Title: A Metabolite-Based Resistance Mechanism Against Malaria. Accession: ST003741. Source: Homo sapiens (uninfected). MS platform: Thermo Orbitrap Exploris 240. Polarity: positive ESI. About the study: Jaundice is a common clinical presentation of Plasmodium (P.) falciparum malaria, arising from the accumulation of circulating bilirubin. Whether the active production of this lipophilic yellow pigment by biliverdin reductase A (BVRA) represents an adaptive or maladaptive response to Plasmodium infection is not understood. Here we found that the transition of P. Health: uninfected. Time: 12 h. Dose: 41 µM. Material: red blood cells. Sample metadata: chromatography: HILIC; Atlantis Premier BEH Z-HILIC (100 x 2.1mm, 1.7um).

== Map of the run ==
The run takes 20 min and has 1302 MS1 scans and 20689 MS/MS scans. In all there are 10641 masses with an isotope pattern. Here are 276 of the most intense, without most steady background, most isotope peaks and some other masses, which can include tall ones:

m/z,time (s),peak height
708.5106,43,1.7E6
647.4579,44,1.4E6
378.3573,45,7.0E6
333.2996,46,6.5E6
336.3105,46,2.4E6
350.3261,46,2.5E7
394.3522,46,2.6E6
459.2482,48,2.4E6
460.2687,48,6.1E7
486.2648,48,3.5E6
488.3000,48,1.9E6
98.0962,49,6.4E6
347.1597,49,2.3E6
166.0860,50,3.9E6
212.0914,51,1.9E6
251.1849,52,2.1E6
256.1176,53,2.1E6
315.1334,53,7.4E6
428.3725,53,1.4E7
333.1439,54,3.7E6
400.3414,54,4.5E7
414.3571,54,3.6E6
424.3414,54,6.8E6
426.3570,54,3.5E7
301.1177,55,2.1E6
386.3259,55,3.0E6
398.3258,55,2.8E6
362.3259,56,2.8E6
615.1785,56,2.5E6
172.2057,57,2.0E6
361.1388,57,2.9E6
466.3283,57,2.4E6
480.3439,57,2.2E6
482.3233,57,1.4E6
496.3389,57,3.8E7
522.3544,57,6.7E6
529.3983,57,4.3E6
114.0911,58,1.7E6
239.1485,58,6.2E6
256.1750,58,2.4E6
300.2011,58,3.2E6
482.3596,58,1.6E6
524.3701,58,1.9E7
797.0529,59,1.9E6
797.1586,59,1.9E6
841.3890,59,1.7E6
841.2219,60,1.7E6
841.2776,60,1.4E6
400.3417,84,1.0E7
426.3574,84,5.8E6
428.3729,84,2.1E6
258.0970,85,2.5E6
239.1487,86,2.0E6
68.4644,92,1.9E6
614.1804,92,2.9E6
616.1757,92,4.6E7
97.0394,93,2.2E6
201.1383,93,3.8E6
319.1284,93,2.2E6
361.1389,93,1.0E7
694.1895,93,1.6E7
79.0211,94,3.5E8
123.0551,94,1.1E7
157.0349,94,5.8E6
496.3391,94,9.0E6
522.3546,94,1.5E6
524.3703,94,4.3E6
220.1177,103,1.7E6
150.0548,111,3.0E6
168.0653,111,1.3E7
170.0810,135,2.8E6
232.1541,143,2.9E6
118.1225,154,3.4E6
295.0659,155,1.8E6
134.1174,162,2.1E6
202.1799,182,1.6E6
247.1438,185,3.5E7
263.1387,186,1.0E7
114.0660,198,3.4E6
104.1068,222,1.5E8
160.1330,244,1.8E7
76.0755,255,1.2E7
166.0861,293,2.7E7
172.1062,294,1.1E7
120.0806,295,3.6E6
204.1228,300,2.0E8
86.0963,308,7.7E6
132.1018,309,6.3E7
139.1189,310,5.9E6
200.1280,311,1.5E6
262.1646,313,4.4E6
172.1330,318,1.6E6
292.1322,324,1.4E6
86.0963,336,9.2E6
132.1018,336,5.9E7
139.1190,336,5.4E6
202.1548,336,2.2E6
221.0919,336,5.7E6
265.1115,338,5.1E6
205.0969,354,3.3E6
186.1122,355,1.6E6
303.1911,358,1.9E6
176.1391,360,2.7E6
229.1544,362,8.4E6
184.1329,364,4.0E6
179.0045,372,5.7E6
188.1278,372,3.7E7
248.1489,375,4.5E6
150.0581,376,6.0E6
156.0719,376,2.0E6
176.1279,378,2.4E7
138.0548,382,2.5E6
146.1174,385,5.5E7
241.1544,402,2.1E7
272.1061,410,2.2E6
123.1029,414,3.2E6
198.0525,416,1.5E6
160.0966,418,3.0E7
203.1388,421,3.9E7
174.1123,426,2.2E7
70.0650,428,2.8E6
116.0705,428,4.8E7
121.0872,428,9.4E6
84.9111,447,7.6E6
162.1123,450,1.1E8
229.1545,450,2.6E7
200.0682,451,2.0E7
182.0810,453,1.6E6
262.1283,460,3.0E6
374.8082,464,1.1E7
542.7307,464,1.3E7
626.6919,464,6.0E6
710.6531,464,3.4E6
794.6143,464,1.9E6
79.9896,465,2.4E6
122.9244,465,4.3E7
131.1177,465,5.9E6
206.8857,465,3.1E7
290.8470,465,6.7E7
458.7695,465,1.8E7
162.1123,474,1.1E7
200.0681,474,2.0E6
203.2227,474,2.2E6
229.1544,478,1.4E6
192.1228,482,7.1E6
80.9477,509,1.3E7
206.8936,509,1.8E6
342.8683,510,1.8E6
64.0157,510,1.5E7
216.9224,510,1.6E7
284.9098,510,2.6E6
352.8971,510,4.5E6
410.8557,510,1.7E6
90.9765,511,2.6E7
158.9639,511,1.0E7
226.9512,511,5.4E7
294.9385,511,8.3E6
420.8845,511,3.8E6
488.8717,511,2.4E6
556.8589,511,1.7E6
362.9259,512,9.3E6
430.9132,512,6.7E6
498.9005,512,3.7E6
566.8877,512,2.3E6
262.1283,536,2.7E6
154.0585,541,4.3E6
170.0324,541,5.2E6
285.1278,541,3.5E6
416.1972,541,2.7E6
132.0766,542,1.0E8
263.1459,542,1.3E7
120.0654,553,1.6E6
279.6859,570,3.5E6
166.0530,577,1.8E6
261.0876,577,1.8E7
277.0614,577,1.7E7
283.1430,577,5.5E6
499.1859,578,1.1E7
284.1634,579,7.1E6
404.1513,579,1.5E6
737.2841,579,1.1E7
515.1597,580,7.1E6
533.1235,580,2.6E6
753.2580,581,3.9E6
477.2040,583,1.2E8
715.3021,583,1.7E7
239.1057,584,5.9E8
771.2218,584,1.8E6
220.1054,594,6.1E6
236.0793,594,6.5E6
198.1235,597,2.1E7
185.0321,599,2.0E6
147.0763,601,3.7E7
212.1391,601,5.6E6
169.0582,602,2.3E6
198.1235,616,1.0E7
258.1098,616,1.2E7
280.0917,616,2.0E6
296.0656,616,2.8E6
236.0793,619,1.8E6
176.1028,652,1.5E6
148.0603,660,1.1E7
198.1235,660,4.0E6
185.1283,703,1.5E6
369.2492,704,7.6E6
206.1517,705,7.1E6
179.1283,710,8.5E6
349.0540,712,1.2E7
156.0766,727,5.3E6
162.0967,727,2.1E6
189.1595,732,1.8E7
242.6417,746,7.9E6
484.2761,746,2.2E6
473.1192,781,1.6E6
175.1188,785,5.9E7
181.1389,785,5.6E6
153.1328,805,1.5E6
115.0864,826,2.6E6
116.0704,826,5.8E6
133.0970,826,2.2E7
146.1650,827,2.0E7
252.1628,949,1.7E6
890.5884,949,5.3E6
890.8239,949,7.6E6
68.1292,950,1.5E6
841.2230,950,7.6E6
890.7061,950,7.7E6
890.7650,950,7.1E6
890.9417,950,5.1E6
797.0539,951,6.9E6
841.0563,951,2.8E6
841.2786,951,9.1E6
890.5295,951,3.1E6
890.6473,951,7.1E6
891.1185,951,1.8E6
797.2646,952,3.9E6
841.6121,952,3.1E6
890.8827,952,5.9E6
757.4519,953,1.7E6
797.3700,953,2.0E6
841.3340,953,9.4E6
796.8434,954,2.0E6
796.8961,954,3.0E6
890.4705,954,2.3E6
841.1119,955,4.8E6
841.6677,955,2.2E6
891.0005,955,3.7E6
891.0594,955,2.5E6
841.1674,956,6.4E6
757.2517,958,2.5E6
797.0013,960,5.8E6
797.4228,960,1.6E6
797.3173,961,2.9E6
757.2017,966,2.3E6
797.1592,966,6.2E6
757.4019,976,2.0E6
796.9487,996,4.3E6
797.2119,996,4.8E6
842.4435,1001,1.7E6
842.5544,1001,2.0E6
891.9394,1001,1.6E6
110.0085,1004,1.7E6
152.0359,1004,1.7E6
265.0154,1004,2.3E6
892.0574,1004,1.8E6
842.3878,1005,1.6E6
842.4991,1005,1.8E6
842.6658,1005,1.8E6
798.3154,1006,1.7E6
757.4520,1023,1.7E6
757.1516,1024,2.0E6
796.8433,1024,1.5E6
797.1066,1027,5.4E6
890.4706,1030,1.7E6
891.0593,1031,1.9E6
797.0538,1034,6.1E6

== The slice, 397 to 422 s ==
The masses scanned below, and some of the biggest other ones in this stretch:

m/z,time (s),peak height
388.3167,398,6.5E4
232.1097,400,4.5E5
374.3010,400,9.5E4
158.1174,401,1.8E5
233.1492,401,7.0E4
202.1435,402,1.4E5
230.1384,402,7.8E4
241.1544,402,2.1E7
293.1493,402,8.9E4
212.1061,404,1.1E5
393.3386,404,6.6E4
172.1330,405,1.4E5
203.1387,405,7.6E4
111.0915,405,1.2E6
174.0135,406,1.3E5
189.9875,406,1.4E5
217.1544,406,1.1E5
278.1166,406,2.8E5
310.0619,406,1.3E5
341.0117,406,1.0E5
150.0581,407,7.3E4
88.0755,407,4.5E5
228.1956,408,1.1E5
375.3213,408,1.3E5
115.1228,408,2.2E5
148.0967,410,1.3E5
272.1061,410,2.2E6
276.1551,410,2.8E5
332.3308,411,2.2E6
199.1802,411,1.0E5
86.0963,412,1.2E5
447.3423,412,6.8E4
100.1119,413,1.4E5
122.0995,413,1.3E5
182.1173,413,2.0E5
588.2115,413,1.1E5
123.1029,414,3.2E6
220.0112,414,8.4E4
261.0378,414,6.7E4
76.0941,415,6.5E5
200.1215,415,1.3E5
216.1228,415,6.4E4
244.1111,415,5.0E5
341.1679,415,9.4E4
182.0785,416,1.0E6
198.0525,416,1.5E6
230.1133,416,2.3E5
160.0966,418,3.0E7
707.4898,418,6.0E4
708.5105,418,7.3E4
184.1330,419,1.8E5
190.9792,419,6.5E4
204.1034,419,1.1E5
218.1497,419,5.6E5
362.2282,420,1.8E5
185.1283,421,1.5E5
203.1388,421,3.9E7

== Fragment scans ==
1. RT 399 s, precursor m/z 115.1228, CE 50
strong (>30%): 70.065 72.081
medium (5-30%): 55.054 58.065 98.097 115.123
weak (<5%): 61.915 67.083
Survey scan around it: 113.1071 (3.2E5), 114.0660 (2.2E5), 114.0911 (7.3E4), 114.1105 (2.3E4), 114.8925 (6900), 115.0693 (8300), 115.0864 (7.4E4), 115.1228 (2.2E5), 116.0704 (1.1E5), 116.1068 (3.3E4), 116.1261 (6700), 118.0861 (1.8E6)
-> Likely formula C6H14N2 ([M+H]+, ion C6H15N2+). (p = 0.92).
Peak assignments: 115.123 = C6H15N2+ (precursor); 98.097 = C6H12N+; 72.081 = C4H10N+; 70.065 = C4H8N+; 58.065 = C3H8N+; 55.054 = C4H7+

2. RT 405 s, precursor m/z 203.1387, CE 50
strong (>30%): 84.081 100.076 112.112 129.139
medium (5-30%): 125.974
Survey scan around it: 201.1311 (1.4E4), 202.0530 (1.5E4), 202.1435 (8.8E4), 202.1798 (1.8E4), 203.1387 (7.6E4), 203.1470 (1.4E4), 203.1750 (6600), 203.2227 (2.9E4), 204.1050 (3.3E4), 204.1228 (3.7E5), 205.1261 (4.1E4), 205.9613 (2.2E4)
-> The ion is C9H19N2O3+. (p = 1.00).
Peak assignments: 129.139 = C7H17N2+; 112.112 = C7H14N+; 100.076 = C5H10NO+; 84.081 = C5H10N+

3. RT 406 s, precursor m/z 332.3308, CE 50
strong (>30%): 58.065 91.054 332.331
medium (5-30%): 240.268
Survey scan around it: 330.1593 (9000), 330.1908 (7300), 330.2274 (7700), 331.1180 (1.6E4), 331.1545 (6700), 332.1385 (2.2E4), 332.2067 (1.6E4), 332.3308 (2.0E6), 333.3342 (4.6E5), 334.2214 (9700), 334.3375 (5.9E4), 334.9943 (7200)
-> [M]+ of C23H42N: Benzyl-dimethyl-tetradecylammonium, CCCCCCCCCCCCCC[N+](C)(C)Cc1ccccc1, or an isomer much like it. (p = 0.97).
Peak assignments: 332.331 = C23H42N+ (precursor); 240.268 = C16H34N+; 91.054 = C7H7+; 58.065 = C3H8N+

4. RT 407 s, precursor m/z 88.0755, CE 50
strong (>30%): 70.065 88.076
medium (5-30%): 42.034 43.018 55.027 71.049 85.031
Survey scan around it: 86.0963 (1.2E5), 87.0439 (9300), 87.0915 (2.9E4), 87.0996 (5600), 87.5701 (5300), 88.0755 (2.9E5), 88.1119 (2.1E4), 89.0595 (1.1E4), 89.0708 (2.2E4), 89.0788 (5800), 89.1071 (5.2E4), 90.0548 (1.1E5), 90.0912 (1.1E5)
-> The ion is C4H10NO+. May be an in-source fragment. (p = 1.00).
Peak assignments: 88.076 = C4H10NO+ (precursor); 71.049 = C4H7O+; 70.065 = C4H8N+; 43.018 = C2H3O+; 42.034 = C2H4N+

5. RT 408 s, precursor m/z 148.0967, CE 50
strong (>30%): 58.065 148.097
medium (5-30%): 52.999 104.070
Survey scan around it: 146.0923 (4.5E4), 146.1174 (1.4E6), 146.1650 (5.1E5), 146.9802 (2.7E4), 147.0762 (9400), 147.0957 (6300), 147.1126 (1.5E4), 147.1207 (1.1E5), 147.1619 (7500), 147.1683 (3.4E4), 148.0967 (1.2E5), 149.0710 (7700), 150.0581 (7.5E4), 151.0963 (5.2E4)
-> The ion is C6H14NO3+. (p = 1.00).
Peak assignments: 148.097 = C6H14NO3+ (precursor); 104.070 = C4H10NO2+; 58.065 = C3H8N+

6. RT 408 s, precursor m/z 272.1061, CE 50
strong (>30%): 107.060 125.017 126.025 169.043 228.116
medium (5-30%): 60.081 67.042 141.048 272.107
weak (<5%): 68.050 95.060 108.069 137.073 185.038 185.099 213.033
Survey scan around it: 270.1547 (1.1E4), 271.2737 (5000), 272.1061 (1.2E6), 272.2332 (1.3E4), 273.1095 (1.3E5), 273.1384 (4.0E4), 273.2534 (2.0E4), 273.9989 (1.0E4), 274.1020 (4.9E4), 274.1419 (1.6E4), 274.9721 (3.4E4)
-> The ion is C11H18N3O3S+. (p = 1.00). Likely class: Carboxylic acids and derivatives.
Peak assignments: 272.107 = C11H18N3O3S+ (precursor); 228.116 = C10H18N3OS+; 185.038 = C7H9N2O2S+; 169.043 = C7H9N2OS+; 141.048 = C6H9N2S+; 126.025 = C5H6N2S+•; 125.017 = C5H5N2S+; 107.060 = C6H7N2+; 60.081 = C3H10N+

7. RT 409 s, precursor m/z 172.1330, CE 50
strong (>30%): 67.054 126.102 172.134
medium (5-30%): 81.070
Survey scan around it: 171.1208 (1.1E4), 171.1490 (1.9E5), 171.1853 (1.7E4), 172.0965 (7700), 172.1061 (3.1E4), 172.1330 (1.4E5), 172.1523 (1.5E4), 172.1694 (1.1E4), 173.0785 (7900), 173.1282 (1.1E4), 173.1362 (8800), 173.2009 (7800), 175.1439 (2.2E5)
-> The ion is C9H18NO2+. (p = 0.99).
Peak assignments: 172.134 = C9H18NO2+ (precursor); 81.070 = C6H9+; 67.054 = C5H7+

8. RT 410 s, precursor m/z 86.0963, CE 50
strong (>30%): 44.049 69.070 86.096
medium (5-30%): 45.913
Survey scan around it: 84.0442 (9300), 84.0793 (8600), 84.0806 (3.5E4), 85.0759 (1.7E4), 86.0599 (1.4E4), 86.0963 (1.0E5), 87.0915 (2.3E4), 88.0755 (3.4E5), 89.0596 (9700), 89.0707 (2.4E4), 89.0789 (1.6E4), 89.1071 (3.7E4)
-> The ion is C5H12N+. May be an in-source fragment. (p = 1.00).
Peak assignments: 86.096 = C5H12N+ (precursor); 69.070 = C5H9+; 44.049 = C2H6N+

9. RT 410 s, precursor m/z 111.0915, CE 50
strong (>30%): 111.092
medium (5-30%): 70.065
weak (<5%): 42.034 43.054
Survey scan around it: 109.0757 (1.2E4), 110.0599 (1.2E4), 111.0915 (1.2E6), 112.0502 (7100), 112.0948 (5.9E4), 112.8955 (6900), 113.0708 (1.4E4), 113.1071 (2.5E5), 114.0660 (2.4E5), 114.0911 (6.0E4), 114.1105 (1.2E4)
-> The ion is C6H11N2+. (p = 0.99).
Peak assignments: 111.092 = C6H11N2+ (precursor); 70.065 = C4H8N+; 43.054 = C3H7+; 42.034 = C2H4N+

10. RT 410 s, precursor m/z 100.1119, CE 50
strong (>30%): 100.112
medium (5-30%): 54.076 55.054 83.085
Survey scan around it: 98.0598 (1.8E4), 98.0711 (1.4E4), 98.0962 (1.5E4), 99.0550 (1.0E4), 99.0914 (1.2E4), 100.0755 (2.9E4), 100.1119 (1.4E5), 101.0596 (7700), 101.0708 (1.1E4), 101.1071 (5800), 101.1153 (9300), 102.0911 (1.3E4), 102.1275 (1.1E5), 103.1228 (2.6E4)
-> The ion is C6H14N+. (p = 1.00).
Peak assignments: 100.112 = C6H14N+ (precursor); 83.085 = C6H11+; 55.054 = C4H7+

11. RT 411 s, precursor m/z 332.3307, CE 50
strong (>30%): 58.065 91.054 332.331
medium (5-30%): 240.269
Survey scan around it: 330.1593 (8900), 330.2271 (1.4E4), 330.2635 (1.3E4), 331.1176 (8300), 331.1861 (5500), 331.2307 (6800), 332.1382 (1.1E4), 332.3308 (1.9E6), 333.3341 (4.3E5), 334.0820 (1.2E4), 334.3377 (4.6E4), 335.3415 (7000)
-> [M]+ of C23H42N: Benzyl-dimethyl-tetradecylammonium, CCCCCCCCCCCCCC[N+](C)(C)Cc1ccccc1, or an isomer much like it. (p = 0.97).
Peak assignments: 332.331 = C23H42N+ (precursor); 240.269 = C16H34N+; 91.054 = C7H7+; 58.065 = C3H8N+

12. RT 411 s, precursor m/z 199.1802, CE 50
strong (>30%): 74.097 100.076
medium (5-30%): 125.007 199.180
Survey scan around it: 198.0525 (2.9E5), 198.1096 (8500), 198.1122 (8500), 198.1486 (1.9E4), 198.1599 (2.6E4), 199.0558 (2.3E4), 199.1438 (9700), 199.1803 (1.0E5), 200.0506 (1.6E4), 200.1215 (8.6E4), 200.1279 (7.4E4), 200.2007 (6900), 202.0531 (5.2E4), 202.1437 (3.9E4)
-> Likely formula C11H22N2O ([M+H]+, ion C11H23N2O+). (p = 0.92).
Peak assignments: 199.180 = C11H23N2O+ (precursor); 100.076 = C5H10NO+; 74.097 = C4H12N+
Candidates for C11H22N2O [M+H]+, with the chance of each: 0.40 3-cyclohexyl-1,1-diethylurea, CCN(CC)C(=O)NC1CCCCC1; 0.60 not listed

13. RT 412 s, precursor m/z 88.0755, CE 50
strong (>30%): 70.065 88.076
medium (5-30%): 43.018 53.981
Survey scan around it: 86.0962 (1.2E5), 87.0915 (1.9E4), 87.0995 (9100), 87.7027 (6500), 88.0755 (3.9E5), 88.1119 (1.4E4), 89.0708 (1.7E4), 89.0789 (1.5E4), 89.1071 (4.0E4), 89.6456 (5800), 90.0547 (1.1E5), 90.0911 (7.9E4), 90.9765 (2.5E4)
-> The ion is C4H10NO+. May be an in-source fragment. (p = 0.99).
Peak assignments: 88.076 = C4H10NO+ (precursor); 70.065 = C4H8N+; 43.018 = C2H3O+

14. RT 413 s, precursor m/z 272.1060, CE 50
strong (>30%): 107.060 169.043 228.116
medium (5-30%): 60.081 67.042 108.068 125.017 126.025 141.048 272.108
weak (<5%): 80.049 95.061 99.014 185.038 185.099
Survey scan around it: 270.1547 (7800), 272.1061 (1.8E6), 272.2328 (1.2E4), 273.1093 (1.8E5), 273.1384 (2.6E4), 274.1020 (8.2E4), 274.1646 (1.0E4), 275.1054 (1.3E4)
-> The ion is C11H18N3O3S+. (p = 1.00). Likely class: Carboxylic acids and derivatives.
Peak assignments: 272.108 = C11H18N3O3S+ (precursor); 228.116 = C10H18N3OS+; 185.038 = C7H9N2O2S+; 169.043 = C7H9N2OS+; 141.048 = C6H9N2S+; 126.025 = C5H6N2S+•; 125.017 = C5H5N2S+; 107.060 = C6H7N2+; 60.081 = C3H10N+

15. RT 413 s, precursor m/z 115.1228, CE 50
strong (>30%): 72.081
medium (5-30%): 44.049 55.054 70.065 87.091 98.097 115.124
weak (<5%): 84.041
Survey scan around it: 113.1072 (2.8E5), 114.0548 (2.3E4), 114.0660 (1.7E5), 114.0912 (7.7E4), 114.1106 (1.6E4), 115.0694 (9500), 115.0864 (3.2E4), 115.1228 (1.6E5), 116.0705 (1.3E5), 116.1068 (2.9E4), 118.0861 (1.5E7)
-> Likely formula C6H14N2 ([M+H]+, ion C6H15N2+). (p = 0.74).
Peak assignments: 115.124 = C6H15N2+ (precursor); 98.097 = C6H12N+; 87.091 = C4H11N2+; 72.081 = C4H10N+; 70.065 = C4H8N+; 55.054 = C4H7+; 44.049 = C2H6N+
Candidates for C6H14N2 [M+H]+, with the chance of each: 0.05 2,4,5-trimethylimidazolidine, CC1NC(C)C(C)N1; 0.04 2-methyl-1,3-diazepane, CC1NCCCCN1; 0.04 N'-ethenylbutane-1,4-diamine, C=CNCCCCN; 0.03 2-(aziridin-1-yl)-2-methylpropan-1-amine, CC(C)(CN)N1CC1; 0.84 not listed

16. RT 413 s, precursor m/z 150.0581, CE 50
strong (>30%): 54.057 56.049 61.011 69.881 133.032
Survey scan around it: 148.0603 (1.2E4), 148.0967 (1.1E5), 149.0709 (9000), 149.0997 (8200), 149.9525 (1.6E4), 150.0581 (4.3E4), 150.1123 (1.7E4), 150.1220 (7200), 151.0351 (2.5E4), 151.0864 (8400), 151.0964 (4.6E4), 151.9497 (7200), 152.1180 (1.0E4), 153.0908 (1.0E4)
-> Likely formula C5H11NO2S ([M+H]+, ion C5H12NO2S+). (p = 0.92).
Peak assignments: 133.032 = C5H9O2S+; 61.011 = C2H5S+; 56.049 = C3H6N+
Candidates for C5H11NO2S [M+H]+, with the chance of each: 0.49 Methionine, CSCCC(N)C(=O)O; 0.51 not listed

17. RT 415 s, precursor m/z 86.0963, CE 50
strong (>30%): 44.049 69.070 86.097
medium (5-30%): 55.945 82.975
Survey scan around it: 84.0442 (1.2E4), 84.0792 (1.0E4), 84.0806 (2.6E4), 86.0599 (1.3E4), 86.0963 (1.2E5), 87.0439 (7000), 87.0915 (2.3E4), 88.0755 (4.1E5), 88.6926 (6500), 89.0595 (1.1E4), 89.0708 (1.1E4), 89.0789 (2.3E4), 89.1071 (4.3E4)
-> The ion is C5H12N+. May be an in-source fragment. (p = 1.00).
Peak assignments: 86.097 = C5H12N+ (precursor); 69.070 = C5H9+; 44.049 = C2H6N+

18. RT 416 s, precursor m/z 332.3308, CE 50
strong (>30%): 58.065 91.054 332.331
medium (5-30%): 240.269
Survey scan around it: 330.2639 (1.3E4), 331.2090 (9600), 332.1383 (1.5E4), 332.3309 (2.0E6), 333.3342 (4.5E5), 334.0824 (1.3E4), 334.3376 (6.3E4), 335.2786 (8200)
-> The ion is C23H42N+. (p = 1.00). Likely class: Benzene and substituted derivatives.
Peak assignments: 332.331 = C23H42N+ (precursor); 240.269 = C16H34N+; 91.054 = C7H7+; 58.065 = C3H8N+

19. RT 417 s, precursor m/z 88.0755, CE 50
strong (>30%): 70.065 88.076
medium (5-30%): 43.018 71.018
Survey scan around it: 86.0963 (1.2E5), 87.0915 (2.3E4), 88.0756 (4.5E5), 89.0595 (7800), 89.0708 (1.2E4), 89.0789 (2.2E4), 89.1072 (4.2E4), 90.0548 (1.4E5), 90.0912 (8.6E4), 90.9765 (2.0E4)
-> The ion is C4H10NO+. May be an in-source fragment. (p = 0.99).
Peak assignments: 88.076 = C4H10NO+ (precursor); 70.065 = C4H8N+; 43.018 = C2H3O+

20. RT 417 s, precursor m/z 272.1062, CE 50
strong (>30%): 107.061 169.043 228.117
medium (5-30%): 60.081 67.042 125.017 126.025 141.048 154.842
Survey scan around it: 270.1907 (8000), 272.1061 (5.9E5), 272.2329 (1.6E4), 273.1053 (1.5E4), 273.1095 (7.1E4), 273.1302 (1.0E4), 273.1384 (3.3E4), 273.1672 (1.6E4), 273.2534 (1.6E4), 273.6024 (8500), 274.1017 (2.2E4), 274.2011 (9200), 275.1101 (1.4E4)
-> The ion is C11H18N3O3S+. (p = 1.00).
Peak assignments: 228.117 = C10H18N3OS+; 169.043 = C7H9N2OS+; 141.048 = C6H9N2S+; 126.025 = C5H6N2S+•; 125.017 = C5H5N2S+; 107.061 = C6H7N2+; 60.081 = C3H10N+

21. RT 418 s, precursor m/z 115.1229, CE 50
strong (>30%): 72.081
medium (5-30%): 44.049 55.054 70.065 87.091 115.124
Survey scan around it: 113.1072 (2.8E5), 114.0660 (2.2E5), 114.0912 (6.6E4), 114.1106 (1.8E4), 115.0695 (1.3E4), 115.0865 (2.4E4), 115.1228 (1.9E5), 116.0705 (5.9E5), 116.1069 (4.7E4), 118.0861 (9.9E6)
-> Likely formula C6H14N2 ([M+H]+, ion C6H15N2+). (p = 0.74).
Peak assignments: 115.124 = C6H15N2+ (precursor); 87.091 = C4H11N2+; 72.081 = C4H10N+; 70.065 = C4H8N+; 55.054 = C4H7+; 44.049 = C2H6N+
Candidates for C6H14N2 [M+H]+, with the chance of each: 0.05 2,4,5-trimethylimidazolidine, CC1NC(C)C(C)N1; 0.04 2-methyl-1,3-diazepane, CC1NCCCCN1; 0.04 N'-ethenylbutane-1,4-diamine, C=CNCCCCN; 0.03 2-(aziridin-1-yl)-2-methylpropan-1-amine, CC(C)(CN)N1CC1; 0.84 not listed

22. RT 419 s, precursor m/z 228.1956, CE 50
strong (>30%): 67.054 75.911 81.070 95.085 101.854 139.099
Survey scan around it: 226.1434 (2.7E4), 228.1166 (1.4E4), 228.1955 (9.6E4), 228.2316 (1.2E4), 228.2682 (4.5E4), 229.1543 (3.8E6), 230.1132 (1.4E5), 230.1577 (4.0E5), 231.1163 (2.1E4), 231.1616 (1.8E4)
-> The ion is C13H26NO2+. (p = 1.00).
Peak assignments: 95.085 = C7H11+; 81.070 = C6H9+; 67.054 = C5H7+

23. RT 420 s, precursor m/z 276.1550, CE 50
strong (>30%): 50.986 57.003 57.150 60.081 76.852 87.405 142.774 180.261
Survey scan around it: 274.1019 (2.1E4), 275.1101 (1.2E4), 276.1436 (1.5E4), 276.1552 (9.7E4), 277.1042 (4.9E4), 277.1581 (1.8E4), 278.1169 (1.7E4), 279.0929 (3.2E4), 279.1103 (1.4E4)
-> Best ion formula, uncertain: C11H22N3O5+. This scan alone may not settle the call. Much of the strong signal is not assigned to this ion.

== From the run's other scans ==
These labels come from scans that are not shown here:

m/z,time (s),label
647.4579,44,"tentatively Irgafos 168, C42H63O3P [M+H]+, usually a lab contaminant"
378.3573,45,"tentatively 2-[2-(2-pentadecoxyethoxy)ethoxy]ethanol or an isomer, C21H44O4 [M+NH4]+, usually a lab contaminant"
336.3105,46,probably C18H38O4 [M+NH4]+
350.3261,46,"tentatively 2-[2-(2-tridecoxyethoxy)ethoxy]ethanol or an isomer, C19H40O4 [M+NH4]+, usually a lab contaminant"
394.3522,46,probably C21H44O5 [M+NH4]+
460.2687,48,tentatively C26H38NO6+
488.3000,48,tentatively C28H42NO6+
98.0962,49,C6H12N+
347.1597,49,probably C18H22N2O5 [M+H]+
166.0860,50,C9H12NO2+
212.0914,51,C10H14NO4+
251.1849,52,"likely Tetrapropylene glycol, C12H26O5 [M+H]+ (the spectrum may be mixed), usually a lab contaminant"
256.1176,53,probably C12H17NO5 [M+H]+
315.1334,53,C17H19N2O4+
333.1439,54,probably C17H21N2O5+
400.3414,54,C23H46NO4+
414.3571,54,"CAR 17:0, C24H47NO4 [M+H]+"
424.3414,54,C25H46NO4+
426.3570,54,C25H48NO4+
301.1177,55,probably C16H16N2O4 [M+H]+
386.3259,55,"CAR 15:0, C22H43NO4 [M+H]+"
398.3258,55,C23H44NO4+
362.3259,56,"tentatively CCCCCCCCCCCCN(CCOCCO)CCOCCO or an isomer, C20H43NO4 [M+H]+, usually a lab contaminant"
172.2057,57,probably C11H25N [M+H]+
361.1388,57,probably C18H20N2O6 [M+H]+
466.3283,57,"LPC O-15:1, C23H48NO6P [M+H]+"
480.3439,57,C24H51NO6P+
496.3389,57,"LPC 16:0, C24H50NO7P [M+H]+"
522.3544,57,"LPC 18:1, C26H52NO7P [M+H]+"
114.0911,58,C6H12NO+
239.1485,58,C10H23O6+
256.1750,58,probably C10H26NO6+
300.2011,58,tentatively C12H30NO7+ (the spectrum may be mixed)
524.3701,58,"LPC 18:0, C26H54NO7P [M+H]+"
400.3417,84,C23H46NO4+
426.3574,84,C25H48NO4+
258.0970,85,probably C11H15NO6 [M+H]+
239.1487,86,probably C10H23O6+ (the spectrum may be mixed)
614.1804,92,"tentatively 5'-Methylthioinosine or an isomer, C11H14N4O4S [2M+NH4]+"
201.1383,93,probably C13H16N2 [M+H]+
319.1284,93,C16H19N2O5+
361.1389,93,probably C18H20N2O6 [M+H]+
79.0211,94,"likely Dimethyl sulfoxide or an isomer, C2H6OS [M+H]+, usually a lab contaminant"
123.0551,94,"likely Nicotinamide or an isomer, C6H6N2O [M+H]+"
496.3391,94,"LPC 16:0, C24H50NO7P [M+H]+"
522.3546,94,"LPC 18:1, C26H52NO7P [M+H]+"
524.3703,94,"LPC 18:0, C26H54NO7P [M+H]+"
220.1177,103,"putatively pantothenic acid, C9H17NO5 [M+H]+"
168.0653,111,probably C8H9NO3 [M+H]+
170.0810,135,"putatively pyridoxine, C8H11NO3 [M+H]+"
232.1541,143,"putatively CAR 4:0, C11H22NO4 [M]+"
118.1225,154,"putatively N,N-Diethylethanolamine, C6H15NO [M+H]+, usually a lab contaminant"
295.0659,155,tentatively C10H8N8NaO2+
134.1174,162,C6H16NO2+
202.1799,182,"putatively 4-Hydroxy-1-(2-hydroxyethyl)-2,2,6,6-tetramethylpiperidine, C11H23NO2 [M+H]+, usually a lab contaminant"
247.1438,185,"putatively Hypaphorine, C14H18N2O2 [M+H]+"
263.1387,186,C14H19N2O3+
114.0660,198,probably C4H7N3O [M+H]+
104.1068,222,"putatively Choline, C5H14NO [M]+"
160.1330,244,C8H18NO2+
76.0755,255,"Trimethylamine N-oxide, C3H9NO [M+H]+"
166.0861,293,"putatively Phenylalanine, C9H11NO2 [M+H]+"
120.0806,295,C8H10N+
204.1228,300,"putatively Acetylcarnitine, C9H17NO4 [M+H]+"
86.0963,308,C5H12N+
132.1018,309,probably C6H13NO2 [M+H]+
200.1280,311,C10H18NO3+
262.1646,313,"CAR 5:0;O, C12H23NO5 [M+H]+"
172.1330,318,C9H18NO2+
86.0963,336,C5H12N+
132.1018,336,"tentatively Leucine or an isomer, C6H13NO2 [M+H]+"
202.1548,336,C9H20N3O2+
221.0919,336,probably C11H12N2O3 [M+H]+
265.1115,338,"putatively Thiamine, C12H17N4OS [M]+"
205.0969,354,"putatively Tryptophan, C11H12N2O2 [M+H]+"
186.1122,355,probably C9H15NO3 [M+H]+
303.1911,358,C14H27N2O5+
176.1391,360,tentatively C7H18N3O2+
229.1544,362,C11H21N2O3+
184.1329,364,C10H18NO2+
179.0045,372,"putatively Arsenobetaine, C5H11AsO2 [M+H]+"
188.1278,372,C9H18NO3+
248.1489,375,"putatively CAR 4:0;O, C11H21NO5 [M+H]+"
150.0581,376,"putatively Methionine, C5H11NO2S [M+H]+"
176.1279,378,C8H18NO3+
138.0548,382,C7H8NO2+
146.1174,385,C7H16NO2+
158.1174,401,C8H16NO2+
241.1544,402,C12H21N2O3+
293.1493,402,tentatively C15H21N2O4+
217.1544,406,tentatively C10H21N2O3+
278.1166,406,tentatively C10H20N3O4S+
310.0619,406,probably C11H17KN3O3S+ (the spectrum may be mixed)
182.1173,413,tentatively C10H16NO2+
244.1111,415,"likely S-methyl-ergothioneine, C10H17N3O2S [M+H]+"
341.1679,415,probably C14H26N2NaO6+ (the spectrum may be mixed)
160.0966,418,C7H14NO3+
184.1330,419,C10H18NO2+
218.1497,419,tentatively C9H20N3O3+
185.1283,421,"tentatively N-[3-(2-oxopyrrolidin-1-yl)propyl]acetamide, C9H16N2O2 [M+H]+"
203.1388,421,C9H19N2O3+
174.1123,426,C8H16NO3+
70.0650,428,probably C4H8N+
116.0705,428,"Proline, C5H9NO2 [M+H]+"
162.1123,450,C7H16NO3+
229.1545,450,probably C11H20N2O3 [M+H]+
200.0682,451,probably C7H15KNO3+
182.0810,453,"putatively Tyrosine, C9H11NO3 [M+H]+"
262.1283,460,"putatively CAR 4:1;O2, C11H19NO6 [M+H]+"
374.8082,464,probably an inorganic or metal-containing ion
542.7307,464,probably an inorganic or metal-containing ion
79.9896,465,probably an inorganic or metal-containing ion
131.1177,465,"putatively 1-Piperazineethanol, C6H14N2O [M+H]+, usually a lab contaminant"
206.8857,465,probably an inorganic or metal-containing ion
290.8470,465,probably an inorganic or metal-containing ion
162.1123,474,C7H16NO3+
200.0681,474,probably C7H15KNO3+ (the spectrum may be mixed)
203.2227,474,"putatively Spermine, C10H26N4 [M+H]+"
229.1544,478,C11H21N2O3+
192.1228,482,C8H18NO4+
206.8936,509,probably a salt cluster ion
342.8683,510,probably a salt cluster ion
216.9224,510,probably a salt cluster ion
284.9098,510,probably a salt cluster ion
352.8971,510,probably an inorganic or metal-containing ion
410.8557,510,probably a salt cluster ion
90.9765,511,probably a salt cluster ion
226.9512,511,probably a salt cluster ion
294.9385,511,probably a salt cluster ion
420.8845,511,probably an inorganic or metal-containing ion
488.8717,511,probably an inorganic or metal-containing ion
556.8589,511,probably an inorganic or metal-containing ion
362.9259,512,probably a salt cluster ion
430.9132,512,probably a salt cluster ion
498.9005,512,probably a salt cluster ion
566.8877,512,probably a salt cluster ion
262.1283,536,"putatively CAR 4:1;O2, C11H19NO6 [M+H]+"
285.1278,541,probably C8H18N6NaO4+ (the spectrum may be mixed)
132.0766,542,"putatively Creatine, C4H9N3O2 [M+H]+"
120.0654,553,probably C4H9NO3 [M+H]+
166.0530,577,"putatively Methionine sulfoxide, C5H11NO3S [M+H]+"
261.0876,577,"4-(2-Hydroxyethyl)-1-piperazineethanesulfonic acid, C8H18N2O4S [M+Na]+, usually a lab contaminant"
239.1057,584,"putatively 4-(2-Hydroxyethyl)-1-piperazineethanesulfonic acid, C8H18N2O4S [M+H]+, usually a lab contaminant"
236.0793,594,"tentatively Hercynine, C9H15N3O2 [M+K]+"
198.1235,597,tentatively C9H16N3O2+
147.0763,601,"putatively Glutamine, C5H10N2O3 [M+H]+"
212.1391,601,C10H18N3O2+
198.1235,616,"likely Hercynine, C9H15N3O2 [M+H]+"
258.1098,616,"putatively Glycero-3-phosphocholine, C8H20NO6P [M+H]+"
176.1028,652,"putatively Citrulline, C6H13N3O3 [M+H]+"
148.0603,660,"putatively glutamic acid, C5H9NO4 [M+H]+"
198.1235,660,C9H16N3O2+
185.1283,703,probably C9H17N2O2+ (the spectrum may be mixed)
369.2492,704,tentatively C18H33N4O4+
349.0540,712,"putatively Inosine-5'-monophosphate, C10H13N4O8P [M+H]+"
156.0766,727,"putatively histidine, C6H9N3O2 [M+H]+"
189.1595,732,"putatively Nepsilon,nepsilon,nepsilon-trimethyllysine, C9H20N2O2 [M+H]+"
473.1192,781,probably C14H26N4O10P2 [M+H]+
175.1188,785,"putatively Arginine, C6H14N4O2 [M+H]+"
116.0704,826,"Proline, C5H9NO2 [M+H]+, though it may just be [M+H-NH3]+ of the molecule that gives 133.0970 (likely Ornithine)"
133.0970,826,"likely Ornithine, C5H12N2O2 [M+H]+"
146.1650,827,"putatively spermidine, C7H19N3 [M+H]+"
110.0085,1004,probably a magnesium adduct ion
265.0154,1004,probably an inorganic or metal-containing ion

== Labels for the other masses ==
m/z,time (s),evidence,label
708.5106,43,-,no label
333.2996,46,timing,"probably [M+H]+ of the molecule that gives 350.3261 (tentatively 2-[2-(2-tridecoxyethoxy)ethoxy]ethanol or an isomer), usually a lab contaminant"
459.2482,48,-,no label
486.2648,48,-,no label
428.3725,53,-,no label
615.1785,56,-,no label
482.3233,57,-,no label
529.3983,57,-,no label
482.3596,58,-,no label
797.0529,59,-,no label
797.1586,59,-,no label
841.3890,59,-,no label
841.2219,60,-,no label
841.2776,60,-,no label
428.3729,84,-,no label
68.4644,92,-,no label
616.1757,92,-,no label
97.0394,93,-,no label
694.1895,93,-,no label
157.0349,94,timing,"probably [2M+H]+ of the molecule that gives 79.0211 (likely Dimethyl sulfoxide or an isomer), usually a lab contaminant"
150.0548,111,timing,probably [M+H-H2O]+ of the molecule that gives 168.0653 (C8H9NO3)
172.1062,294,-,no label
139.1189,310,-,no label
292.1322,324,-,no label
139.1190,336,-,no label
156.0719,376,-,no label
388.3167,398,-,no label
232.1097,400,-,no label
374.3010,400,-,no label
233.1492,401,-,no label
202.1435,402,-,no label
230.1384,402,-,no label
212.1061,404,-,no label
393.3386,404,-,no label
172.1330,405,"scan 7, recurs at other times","C9H18NO2+ (perhaps background, or a peak's tail)"
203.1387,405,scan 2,C9H19N2O3+
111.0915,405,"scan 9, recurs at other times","C6H11N2+ (perhaps background, or a peak's tail)"
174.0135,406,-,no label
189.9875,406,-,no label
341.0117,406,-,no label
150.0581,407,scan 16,probably C5H11NO2S [M+H]+
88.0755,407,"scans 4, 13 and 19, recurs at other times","C4H10NO+ (perhaps background, or a peak's tail)"
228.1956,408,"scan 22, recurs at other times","C13H26NO2+ (perhaps background, or a peak's tail)"
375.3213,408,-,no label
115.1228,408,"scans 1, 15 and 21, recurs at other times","probably C6H14N2 [M+H]+ (perhaps background, or a peak's tail)"
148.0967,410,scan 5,C6H14NO3+
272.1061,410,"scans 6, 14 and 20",C11H18N3O3S+
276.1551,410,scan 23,tentatively C11H22N3O5+ (the spectrum may be mixed)
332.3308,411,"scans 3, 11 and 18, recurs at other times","Benzyl-dimethyl-tetradecylammonium or an isomer, C23H42N [M]+, usually a lab contaminant (perhaps background, or a peak's tail)"
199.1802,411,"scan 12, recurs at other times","probably C11H22N2O [M+H]+ (perhaps background, or a peak's tail)"
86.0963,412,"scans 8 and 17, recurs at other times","C5H12N+ (perhaps background, or a peak's tail)"
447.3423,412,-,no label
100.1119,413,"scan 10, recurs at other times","C6H14N+ (perhaps background, or a peak's tail)"
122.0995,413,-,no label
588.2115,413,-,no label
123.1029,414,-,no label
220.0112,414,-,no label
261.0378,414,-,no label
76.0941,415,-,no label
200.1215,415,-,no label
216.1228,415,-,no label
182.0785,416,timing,probably [M+Na]+ of the molecule that gives 160.0966 (C7H13NO3)
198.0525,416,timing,probably [M+K]+ of the molecule that gives 160.0966 (C7H13NO3)
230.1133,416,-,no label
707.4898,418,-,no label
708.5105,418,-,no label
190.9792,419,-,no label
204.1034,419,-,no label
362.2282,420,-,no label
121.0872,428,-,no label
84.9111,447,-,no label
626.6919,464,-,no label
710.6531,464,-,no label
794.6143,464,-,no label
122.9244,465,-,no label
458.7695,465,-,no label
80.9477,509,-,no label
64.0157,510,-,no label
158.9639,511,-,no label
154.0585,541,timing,probably [M+Na]+ of the molecule that gives 132.0766 (putatively Creatine)
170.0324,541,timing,probably [M+K]+ of the molecule that gives 132.0766 (putatively Creatine)
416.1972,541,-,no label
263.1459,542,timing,probably [2M+H]+ of the molecule that gives 132.0766 (putatively Creatine)
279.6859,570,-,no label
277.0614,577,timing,"probably [M+K]+ of the molecule that gives 261.0876 (C8H18N2O4S), usually a lab contaminant"
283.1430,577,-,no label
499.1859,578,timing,"probably [2M+Na]+ of the molecule that gives 261.0876 (C8H18N2O4S), usually a lab contaminant"
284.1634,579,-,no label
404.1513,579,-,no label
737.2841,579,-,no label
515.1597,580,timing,"probably [2M+K]+ of the molecule that gives 261.0876 (C8H18N2O4S), usually a lab contaminant"
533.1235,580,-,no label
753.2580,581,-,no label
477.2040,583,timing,"probably [2M+H]+ of the molecule that gives 239.1057 (C8H18N2O4S), usually a lab contaminant"
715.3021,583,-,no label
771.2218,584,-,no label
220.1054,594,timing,probably [M+Na]+ of the molecule that gives 236.0793 (tentatively Hercynine)
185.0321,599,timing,probably [M+K]+ of the molecule that gives 147.0763 (putatively Glutamine)
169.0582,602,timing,probably [M+Na]+ of the molecule that gives 147.0763 (putatively Glutamine)
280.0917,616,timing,probably [M+Na]+ of the molecule that gives 258.1098 (putatively Glycero-3-phosphocholine)
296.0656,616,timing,probably [M+K]+ of the molecule that gives 258.1098 (putatively Glycero-3-phosphocholine)
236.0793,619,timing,probably [M+K]+ of the molecule that gives 198.1235 (likely Hercynine)
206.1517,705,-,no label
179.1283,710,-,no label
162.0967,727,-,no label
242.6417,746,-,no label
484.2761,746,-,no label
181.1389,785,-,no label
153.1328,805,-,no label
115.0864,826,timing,probably [M+H-H2O]+ of the molecule that gives 133.0970 (likely Ornithine)
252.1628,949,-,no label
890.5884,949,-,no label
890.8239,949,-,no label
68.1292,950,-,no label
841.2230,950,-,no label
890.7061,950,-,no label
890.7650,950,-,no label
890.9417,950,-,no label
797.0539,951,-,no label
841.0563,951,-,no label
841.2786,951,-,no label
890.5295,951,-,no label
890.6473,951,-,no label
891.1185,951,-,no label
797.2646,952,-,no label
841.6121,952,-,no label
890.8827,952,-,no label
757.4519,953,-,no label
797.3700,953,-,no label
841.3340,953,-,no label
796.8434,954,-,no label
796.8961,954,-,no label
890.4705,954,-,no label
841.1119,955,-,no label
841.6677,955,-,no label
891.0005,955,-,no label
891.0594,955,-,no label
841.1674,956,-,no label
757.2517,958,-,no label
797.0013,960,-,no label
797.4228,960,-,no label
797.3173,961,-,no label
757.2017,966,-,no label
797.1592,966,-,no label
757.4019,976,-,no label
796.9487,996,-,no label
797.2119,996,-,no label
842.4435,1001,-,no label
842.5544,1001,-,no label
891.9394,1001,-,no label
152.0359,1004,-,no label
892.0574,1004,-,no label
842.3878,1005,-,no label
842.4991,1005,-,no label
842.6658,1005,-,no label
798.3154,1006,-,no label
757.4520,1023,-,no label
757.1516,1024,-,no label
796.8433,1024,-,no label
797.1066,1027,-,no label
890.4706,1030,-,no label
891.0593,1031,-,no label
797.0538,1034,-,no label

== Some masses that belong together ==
- At 46 s, 2 masses probably come from one molecule, tentatively 2-[2-(2-tridecoxyethoxy)ethoxy]ethanol or an isomer (C19H40O4), usually a lab contaminant: 350.3261 [M+NH4]+ and 333.2996 [M+H]+.
- At 94 s, 2 masses probably come from one molecule, likely Dimethyl sulfoxide or an isomer (C2H6OS), usually a lab contaminant: 79.0211 [M+H]+ and 157.0349 [2M+H]+.
- At 111 s, 2 masses probably come from one molecule, C8H9NO3: 168.0653 [M+H]+ and 150.0548 [M+H-H2O]+.
- At 418 s, 3 masses probably come from one molecule, C7H13NO3: 160.0966 [M+H]+, 182.0785 [M+Na]+ and 198.0525 [M+K]+.
- At 542 s, 4 masses probably come from one molecule, putatively Creatine (C4H9N3O2): 132.0766 [M+H]+, 154.0585 [M+Na]+, 170.0324 [M+K]+ and 263.1459 [2M+H]+.
- At 577 s, 4 masses probably come from one molecule, 4-(2-Hydroxyethyl)-1-piperazineethanesulfonic acid (C8H18N2O4S), usually a lab contaminant: 261.0876 [M+Na]+, 277.0614 [M+K]+, 499.1859 [2M+Na]+ and 515.1597 [2M+K]+.
- At 584 s, 2 masses probably come from one molecule, putatively 4-(2-Hydroxyethyl)-1-piperazineethanesulfonic acid (C8H18N2O4S), usually a lab contaminant: 239.1057 [M+H]+ and 477.2040 [2M+H]+.
- At 594 s, 2 masses probably come from one molecule, tentatively Hercynine (C9H15N3O2): 236.0793 [M+K]+ and 220.1054 [M+Na]+.
- At 601 s, 3 masses probably come from one molecule, putatively Glutamine (C5H10N2O3): 147.0763 [M+H]+, 169.0582 [M+Na]+ and 185.0321 [M+K]+.
- At 616 s, 3 masses probably come from one molecule, putatively Glycero-3-phosphocholine (C8H20NO6P): 258.1098 [M+H]+, 280.0917 [M+Na]+ and 296.0656 [M+K]+.
- At 616 s, 2 masses probably come from one molecule, likely Hercynine (C9H15N3O2): 198.1235 [M+H]+ and 236.0793 [M+K]+.
- At 826 s, 2 masses probably come from one molecule, likely Ornithine (C5H12N2O2): 133.0970 [M+H]+ and 115.0864 [M+H-H2O]+.